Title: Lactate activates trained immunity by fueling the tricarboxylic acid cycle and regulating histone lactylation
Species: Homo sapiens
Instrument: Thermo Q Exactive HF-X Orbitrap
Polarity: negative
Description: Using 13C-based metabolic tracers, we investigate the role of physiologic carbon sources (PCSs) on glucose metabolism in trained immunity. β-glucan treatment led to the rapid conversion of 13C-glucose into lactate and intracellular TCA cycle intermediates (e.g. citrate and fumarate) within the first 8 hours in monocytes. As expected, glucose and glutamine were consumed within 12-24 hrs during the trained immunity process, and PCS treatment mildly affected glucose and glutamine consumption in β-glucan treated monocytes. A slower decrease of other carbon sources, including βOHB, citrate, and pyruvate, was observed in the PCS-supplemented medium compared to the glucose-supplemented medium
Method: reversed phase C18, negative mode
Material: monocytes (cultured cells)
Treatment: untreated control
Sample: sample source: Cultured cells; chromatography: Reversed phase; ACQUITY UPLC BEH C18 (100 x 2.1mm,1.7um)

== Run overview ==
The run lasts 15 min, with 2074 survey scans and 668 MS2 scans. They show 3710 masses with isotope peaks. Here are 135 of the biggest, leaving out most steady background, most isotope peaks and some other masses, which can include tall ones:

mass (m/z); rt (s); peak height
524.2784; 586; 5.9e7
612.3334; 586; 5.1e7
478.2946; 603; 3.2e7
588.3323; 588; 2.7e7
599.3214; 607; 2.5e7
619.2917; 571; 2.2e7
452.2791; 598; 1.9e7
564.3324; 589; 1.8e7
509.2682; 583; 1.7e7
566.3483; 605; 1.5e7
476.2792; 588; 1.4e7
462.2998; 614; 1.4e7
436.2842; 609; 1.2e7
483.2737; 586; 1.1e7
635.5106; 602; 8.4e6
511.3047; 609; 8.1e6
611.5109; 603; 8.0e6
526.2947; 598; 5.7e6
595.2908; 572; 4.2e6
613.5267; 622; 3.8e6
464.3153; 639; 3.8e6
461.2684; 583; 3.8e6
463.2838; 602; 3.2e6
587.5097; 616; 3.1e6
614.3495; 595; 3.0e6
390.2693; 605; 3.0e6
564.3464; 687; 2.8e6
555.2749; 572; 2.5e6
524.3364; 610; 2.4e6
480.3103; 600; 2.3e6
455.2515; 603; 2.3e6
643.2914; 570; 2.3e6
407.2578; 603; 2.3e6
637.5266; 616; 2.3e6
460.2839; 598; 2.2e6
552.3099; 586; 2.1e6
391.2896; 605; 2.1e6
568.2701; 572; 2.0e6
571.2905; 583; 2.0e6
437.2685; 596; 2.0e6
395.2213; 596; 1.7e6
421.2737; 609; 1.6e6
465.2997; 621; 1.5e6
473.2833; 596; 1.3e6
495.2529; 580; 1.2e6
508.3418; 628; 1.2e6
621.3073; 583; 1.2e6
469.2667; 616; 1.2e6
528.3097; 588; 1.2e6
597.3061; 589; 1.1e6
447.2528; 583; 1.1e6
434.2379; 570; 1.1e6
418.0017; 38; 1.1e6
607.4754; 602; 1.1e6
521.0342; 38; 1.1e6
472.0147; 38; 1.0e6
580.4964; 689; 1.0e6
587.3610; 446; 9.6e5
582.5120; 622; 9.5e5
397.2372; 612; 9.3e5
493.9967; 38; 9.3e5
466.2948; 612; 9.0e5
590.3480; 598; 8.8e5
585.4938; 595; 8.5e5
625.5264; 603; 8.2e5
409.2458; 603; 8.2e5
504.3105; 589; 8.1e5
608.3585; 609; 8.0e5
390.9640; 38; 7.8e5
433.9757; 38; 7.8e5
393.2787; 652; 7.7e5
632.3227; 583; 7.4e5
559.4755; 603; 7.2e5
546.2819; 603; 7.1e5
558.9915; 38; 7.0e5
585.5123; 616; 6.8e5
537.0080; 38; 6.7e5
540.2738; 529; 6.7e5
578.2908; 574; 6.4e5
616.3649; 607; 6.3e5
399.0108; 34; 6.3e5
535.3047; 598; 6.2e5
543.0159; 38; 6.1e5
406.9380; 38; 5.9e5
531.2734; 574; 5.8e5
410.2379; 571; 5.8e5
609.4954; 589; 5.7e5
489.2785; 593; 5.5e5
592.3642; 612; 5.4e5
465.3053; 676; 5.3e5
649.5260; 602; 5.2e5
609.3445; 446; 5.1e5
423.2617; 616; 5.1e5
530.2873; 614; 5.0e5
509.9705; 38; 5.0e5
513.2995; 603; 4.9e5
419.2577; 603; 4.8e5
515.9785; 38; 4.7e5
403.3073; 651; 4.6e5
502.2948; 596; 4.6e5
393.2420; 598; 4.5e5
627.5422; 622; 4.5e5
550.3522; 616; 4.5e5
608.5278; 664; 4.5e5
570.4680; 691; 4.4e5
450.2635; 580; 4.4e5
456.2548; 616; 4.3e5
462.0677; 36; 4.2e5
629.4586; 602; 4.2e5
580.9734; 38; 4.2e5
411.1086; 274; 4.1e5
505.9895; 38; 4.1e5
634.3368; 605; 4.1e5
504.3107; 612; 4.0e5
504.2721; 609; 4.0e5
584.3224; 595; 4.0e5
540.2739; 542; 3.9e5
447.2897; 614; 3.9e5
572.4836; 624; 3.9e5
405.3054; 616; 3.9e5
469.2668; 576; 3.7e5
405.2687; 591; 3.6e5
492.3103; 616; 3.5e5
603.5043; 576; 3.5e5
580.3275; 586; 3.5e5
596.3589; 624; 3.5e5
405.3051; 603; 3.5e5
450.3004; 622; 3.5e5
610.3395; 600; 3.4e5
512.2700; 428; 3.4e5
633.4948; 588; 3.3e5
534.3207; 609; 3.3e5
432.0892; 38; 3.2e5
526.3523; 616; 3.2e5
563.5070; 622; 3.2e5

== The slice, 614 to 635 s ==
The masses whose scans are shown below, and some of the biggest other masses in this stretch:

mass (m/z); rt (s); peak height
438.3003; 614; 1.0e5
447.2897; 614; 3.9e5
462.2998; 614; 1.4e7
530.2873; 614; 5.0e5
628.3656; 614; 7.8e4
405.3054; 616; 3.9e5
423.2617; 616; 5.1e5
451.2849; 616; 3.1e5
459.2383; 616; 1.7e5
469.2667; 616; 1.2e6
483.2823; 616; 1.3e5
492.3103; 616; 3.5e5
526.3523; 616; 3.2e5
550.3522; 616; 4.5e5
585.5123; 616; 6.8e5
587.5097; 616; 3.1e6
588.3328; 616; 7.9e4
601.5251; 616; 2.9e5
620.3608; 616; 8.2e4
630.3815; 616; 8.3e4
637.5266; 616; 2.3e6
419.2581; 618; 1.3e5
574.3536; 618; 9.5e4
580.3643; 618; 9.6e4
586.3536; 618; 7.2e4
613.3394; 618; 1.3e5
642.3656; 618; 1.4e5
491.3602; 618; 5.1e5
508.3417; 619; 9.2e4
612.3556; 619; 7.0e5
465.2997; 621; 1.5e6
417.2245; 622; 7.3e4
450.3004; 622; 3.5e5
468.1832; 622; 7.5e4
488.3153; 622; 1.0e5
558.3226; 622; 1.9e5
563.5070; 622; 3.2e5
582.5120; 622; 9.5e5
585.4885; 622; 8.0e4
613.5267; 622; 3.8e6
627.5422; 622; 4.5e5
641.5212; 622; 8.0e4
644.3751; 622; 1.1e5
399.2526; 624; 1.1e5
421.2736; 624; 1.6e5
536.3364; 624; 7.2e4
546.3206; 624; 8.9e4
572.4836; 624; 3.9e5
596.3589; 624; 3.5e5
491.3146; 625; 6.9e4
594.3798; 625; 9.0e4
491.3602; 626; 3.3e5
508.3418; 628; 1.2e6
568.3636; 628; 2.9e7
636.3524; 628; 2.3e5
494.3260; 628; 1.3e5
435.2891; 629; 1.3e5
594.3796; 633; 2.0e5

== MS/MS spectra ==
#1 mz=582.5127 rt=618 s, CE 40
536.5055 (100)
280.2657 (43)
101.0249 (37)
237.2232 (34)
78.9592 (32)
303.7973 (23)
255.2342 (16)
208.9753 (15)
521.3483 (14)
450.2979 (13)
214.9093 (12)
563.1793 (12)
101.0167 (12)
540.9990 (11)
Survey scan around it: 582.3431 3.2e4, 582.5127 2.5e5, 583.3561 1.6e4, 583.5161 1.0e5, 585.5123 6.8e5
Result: Ion formula C35H68NO5-; adduct and structure open.
Peak assignments:
m/z 101.0249 C4H5O3-
m/z 237.2232 C16H29O-
m/z 255.2342 C16H31O2-
m/z 280.2657 C18H34NO-
m/z 536.5055 C34H66NO3- (CH2O2 lost)

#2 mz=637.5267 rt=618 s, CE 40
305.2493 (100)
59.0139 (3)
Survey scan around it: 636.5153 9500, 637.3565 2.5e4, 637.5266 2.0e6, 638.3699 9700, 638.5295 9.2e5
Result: Candidate ion formulas, none certain: C35H73O9- 0.71.

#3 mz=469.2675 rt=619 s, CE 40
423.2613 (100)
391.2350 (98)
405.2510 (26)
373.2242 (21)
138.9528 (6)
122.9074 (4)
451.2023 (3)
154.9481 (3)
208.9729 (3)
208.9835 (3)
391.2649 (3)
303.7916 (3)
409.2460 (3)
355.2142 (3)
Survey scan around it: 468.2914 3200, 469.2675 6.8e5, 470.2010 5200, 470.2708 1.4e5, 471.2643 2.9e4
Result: Neutral losses: CH2O2 to 423.2613, CH2O2 + H2O to 405.2510. Candidate ion formulas, none certain: C22H45O6S2- 0.17.

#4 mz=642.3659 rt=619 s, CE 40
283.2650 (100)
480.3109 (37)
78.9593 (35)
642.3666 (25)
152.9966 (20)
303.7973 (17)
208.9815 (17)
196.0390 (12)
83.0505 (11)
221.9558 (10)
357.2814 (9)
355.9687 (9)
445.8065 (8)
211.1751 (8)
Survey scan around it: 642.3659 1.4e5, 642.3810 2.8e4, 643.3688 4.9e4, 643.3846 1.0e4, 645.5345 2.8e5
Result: Ion formula C29H57NO12P-; adduct and structure open. Class: Glycerophospholipids.
Peak assignments:
m/z 78.9593 O3P-
m/z 83.0505 C5H7O-
m/z 152.9966 C3H6O5P-
m/z 196.0390 C5H11NO5P-
m/z 283.2650 C18H35O2-
m/z 480.3109 C23H47NO7P-
m/z 642.3666 C29H57NO12P- precursor

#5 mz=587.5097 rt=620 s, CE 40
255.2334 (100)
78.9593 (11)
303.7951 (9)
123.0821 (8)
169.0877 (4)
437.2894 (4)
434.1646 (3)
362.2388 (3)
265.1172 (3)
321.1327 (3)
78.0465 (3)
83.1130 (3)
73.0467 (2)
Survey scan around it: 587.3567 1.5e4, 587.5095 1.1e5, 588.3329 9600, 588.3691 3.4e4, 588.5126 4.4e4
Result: Candidate ion formulas, none certain: C35H71O4S- 0.13.

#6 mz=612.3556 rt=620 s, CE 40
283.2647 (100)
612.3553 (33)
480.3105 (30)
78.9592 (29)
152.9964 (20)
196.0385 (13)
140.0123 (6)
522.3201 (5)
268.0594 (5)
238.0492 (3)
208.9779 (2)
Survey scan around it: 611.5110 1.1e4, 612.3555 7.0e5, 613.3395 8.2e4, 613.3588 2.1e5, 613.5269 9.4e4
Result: Candidate ion formulas, none certain: C28H55NO11P- 0.52. If C28H55NO11P-: assigned product ions: 522.3201 C25H49NO8P-, 480.3105 C23H47NO7P-, 283.2647 C18H35O2-, 268.0594 C8H15NO7P-, 196.0385 C5H11NO5P-, 152.9964 C3H6O5P-, 140.0123 C2H7NO4P-, 78.9592 O3P-.

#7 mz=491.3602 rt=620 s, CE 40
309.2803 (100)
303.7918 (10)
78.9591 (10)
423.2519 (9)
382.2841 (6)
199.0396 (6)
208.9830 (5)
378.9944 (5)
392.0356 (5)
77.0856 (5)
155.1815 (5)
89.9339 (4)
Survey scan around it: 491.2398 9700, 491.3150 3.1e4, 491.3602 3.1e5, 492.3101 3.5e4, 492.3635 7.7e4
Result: Candidate ion formulas, none certain: C26H51O8- 0.40.

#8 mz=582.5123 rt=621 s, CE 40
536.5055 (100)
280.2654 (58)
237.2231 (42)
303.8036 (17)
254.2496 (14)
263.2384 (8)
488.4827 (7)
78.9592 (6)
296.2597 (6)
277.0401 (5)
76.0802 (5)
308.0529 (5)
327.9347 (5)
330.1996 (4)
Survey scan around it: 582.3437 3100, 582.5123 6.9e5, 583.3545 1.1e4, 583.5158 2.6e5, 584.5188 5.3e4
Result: Ion formula C35H68NO5-; adduct and structure open. Class: Sphingolipids.
Peak assignments:
m/z 237.2231 C16H29O-
m/z 254.2496 C16H32NO-
m/z 263.2384 C18H31O-
m/z 280.2654 C18H34NO-
m/z 296.2597 C18H34NO2-
m/z 488.4827 C33H62NO- (C2H6O4 lost)
m/z 536.5055 C34H66NO3- (CH2O2 lost)

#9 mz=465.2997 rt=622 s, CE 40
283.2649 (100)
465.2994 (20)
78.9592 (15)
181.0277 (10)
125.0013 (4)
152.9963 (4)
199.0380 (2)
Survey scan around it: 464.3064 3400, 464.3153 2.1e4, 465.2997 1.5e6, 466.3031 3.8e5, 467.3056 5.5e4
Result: Likely formula C23H47O7P ([M-H]-, ion C23H46O7P-). Class: Glycerophospholipids.
Structure candidates for C23H47O7P [M-H]-, most likely first:
CCCCCCCCCCCCCCCCCC(=O)OCC(O)COP(=O)(O)OCC (in silico) 0.17
none of these 0.83
Peak assignments:
m/z 78.9592 O3P-
m/z 181.0277 C5H10O5P-
m/z 283.2649 C18H35O2-
m/z 465.2994 C23H46O7P- precursor

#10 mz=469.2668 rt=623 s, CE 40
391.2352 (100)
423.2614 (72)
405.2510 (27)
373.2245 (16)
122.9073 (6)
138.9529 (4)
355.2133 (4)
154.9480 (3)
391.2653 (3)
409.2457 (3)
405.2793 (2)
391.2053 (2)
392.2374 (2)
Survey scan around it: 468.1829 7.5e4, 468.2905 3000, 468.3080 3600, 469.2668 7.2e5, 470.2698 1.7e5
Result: Neutral losses: CH2O2 to 423.2614, CH2O2 + H2O to 405.2510.

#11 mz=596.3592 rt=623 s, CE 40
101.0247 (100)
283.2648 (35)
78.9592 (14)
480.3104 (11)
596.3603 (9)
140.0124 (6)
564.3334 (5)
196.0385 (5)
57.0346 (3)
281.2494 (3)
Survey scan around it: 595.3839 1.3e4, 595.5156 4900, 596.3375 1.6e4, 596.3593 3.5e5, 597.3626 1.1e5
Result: Likely formula C28H56NO10P ([M-H]-, ion C28H55NO10P-). Class: Glycerophospholipids.
Structure candidates for C28H56NO10P [M-H]-, most likely first:
CCCCCCCCCCCCCCCCCC(=O)OCC(COP(=O)(O)OCCN)OC(=O)CCC(O)OC (in silico) 0.14
none of these 0.86
Peak assignments:
m/z 78.9592 O3P-
m/z 101.0247 C4H5O3-
m/z 140.0124 C2H7NO4P-
m/z 196.0385 C5H11NO5P-
m/z 283.2648 C18H35O2-
m/z 480.3104 C23H47NO7P-
m/z 564.3334 C27H51NO9P- (CH4O lost)
m/z 596.3603 C28H55NO10P- precursor

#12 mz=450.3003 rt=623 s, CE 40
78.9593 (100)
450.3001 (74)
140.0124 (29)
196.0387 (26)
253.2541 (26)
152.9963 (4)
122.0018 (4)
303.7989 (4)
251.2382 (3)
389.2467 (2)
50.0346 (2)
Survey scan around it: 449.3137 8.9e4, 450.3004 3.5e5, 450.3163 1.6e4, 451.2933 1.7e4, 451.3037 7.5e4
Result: Ion formula C22H45NO6P-; adduct and structure open. Class: Glycerophospholipids.
Peak assignments:
m/z 78.9593 O3P-
m/z 140.0124 C2H7NO4P-
m/z 152.9963 C3H6O5P-
m/z 196.0387 C5H11NO5P-
m/z 253.2541 C17H33O-
m/z 450.3001 C22H45NO6P- precursor

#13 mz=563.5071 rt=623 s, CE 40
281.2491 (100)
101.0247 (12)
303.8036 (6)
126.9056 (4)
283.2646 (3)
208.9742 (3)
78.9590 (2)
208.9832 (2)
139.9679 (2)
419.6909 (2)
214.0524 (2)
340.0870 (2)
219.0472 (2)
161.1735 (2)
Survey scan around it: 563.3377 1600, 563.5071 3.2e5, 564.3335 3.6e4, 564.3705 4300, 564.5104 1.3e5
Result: Possibly a dimer of the ion at 281.2491. Candidate ion formulas, none certain: C36H67O4- 0.48.

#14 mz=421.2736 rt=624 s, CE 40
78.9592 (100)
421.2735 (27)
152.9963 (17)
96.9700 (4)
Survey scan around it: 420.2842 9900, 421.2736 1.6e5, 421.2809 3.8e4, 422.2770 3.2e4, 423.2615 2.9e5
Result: Likely formula C21H43O6P ([M-H]-, ion C21H42O6P-).
Structure candidates for C21H43O6P [M-H]-, most likely first:
1-O-octadecylglycerone 3-phosphate, CCCCCCCCCCCCCCCCCCOCC(=O)COP(=O)(O)O 0.28
2,3-dihydroxypropyl [(Z)-octadec-9-enyl] hydrogen phosphate, CCCCCCCCC=CCCCCCCCCOP(=O)(O)OCC(O)CO 0.03
none of these 0.69
Peak assignments:
m/z 78.9592 O3P-
m/z 96.9700 H2O4P-
m/z 152.9963 C3H6O5P-
m/z 421.2735 C21H42O6P- precursor

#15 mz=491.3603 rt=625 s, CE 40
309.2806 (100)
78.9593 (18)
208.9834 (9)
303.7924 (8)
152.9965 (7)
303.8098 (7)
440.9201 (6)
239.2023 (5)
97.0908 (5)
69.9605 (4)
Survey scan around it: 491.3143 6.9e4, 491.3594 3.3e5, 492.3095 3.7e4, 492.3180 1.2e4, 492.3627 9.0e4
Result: Candidate ion formulas, none certain: C26H51O8- 0.27.

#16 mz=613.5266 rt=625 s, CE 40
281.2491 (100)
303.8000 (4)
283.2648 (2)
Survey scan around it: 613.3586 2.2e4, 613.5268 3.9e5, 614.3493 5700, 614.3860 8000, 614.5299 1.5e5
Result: Candidate ion formulas, none certain: C34H69N4O5- 0.09.

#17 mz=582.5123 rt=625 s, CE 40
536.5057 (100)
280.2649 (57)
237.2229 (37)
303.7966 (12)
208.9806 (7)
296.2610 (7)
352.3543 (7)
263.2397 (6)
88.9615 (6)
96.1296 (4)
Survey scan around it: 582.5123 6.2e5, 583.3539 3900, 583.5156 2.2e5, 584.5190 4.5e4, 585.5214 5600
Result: Ion formula C35H68NO5-; adduct and structure open. Class: Sphingolipids.
Peak assignments:
m/z 237.2229 C16H29O-
m/z 263.2397 C18H31O-
m/z 280.2649 C18H34NO-
m/z 296.2610 C18H34NO2-
m/z 536.5057 C34H66NO3- (CH2O2 lost)

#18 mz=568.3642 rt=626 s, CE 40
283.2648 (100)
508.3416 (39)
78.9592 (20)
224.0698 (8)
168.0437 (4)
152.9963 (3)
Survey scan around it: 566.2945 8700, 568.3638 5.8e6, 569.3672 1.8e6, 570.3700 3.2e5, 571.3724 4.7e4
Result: LPC 18:0, C26H54NO7P, [M+HCOO]-; lysophosphatidylcholine by its class-specific fragments.
Peak assignments:
m/z 78.9592 O3P-
m/z 224.0698 C7H15NO5P-
m/z 283.2648 C18H35O2-
m/z 508.3416 C25H51NO7P- (C2H4O2 lost)

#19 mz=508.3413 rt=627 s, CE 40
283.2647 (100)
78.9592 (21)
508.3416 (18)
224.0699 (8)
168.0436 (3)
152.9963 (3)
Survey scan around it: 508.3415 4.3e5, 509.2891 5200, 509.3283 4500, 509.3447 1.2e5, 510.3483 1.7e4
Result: Elutes with scan 18, whose fragments include this mass, so it may be a piece formed before the scan. Going by this scan only: Ion formula C25H51NO7P-; adduct and structure open. Class: Glycerophospholipids.
Peak assignments:
m/z 78.9592 O3P-
m/z 224.0699 C7H15NO5P-
m/z 283.2647 C18H35O2-
m/z 508.3416 C25H51NO7P- precursor

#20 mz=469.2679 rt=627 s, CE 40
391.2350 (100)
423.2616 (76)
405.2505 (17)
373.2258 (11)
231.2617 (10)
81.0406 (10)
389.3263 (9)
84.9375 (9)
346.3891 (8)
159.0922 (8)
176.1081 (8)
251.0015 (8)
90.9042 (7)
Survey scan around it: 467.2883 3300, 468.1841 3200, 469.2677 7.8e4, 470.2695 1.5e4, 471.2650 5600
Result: Neutral losses: CH2O2 to 423.2616, CH2O2 + H2O to 405.2505. Candidate ion formulas, none certain: C22H37N4O7- 0.27.

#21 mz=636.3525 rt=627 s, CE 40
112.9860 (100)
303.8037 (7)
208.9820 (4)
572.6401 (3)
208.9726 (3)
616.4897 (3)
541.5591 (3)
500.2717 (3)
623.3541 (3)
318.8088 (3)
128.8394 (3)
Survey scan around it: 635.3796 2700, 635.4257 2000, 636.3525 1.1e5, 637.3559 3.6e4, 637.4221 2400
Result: Appears at about the same time as scan 18, and together they fit one molecule, C26H54NO7P, as [M+HCOO]- there and [M+HCOO+HCOONa]- here. So this ion is probably C28H56NNaO11P-.
Peak assignments:
m/z 112.9860 C2H2NaO4-

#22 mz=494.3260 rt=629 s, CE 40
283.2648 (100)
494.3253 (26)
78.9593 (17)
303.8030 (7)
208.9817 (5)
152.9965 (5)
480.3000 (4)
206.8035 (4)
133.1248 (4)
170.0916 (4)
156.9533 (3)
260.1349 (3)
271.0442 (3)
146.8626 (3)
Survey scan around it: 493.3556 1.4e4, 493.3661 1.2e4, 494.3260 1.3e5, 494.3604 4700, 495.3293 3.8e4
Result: Candidate ion formulas, none certain: C24H49NO7P- 0.83. If C24H49NO7P-: assigned product ions: 283.2648 C18H35O2-, 152.9965 C3H6O5P-, 78.9593 O3P-.

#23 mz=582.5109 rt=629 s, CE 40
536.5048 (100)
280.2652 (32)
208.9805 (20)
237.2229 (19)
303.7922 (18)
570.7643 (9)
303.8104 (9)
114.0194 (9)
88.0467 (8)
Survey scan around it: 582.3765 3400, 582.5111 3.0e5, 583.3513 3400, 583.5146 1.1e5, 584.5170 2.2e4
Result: Ion formula C35H68NO5-; adduct and structure open. Class: Sphingolipids.
Peak assignments:
m/z 114.0194 C4H4NO3-
m/z 237.2229 C16H29O-
m/z 280.2652 C18H34NO-
m/z 536.5048 C34H66NO3- (CH2O2 lost)

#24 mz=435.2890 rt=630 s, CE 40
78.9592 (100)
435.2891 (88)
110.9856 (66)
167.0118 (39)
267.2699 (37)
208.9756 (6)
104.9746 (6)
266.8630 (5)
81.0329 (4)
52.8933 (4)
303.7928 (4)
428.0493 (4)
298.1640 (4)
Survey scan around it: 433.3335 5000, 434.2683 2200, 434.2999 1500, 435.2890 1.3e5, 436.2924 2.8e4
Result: Ion formula C22H44O6P-; adduct and structure open.
Peak assignments:
m/z 78.9592 O3P-
m/z 104.9746 C2H2O3P-
m/z 110.9856 CH4O4P-
m/z 167.0118 C4H8O5P-
m/z 267.2699 C18H35O-
m/z 435.2891 C22H44O6P- precursor

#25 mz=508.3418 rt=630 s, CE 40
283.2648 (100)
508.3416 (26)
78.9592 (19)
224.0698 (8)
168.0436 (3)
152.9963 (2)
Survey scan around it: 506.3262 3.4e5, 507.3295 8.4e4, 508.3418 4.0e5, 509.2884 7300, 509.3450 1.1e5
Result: Comes out with scan 18, which has this ion among its fragments, so it may be a piece formed before the scan. From this scan alone: Ion formula C25H51NO7P-; adduct and structure open. Class: Glycerophospholipids.
Peak assignments:
m/z 78.9592 O3P-
m/z 224.0698 C7H15NO5P-
m/z 283.2648 C18H35O2-
m/z 508.3416 C25H51NO7P- precursor

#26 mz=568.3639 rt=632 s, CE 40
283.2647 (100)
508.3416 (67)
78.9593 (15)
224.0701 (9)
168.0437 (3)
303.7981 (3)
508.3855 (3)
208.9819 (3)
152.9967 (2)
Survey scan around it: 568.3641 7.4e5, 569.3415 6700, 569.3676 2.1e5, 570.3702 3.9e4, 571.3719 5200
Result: [M+HCOO]- of LPC 18:0, C26H54NO7P (rule-based lipid annotation).
Peak assignments:
m/z 78.9593 O3P-
m/z 224.0701 C7H15NO5P-
m/z 283.2647 C18H35O2-
m/z 508.3416 C25H51NO7P- (C2H4O2 lost)

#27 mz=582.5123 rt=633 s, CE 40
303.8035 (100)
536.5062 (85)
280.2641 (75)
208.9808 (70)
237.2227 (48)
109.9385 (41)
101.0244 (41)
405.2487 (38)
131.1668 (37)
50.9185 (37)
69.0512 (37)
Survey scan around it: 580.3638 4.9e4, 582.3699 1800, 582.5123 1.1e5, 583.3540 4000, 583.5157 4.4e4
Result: Ion formula C35H68NO5-; adduct and structure open. Some main peaks are unassigned, so the spectrum may be mixed.

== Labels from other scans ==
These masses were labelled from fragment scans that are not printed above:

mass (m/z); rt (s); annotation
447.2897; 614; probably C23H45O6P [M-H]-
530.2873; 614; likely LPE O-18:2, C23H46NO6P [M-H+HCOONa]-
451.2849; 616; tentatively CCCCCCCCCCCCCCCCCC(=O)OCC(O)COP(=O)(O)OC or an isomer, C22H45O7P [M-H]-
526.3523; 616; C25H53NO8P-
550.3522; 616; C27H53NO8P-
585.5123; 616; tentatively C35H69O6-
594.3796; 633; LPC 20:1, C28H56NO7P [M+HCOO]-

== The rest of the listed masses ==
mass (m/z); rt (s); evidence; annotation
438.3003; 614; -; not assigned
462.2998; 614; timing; probably [M-H]- of the molecule that gives 530.2873 (likely LPE O-18:2)
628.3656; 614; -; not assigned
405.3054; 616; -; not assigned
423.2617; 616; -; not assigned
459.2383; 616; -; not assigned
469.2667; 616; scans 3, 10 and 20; not assigned
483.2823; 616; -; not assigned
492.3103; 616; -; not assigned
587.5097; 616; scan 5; not assigned
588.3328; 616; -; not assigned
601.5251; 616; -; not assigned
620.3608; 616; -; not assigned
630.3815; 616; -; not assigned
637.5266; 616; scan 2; not assigned
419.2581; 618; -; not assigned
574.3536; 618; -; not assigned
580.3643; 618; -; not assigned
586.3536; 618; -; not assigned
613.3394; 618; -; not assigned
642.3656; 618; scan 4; C29H57NO12P-
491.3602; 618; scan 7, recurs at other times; not assigned (perhaps background, or a peak's tail)
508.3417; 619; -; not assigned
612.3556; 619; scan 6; not assigned
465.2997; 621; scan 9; probably C23H47O7P [M-H]-
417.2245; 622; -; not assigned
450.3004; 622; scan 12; C22H45NO6P-
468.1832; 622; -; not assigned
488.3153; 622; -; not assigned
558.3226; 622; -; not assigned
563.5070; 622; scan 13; not assigned
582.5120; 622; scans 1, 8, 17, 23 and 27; C35H68NO5-
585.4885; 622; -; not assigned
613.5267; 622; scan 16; not assigned
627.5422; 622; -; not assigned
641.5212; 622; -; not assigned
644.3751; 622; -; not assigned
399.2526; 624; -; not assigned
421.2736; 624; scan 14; probably C21H43O6P [M-H]-
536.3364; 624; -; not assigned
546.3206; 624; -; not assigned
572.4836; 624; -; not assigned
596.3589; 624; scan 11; probably C28H56NO10P [M-H]-
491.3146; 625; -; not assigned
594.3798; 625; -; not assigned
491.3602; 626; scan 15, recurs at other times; not assigned (perhaps background, or a peak's tail)
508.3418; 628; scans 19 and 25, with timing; C25H51NO7P-, probably an in-source fragment of the molecule that gives 568.3636 (LPC 18:0)
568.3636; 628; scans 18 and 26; LPC 18:0, C26H54NO7P [M+HCOO]-
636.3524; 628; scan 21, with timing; probably [M+HCOO+HCOONa]- of the molecule that gives 568.3636 (LPC 18:0)
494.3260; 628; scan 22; not assigned
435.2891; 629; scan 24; C22H44O6P-

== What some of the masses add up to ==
- At 614 s, 2 masses probably come from one molecule, likely LPE O-18:2 (C23H46NO6P): 530.2873 [M-H+HCOONa]- and 462.2998 [M-H]-.
- At 628 s, 3 masses probably come from one molecule, LPC 18:0 (C26H54NO7P): 568.3636 [M+HCOO]-, 636.3524 [M+HCOO+HCOONa]- and 508.3418 fragment.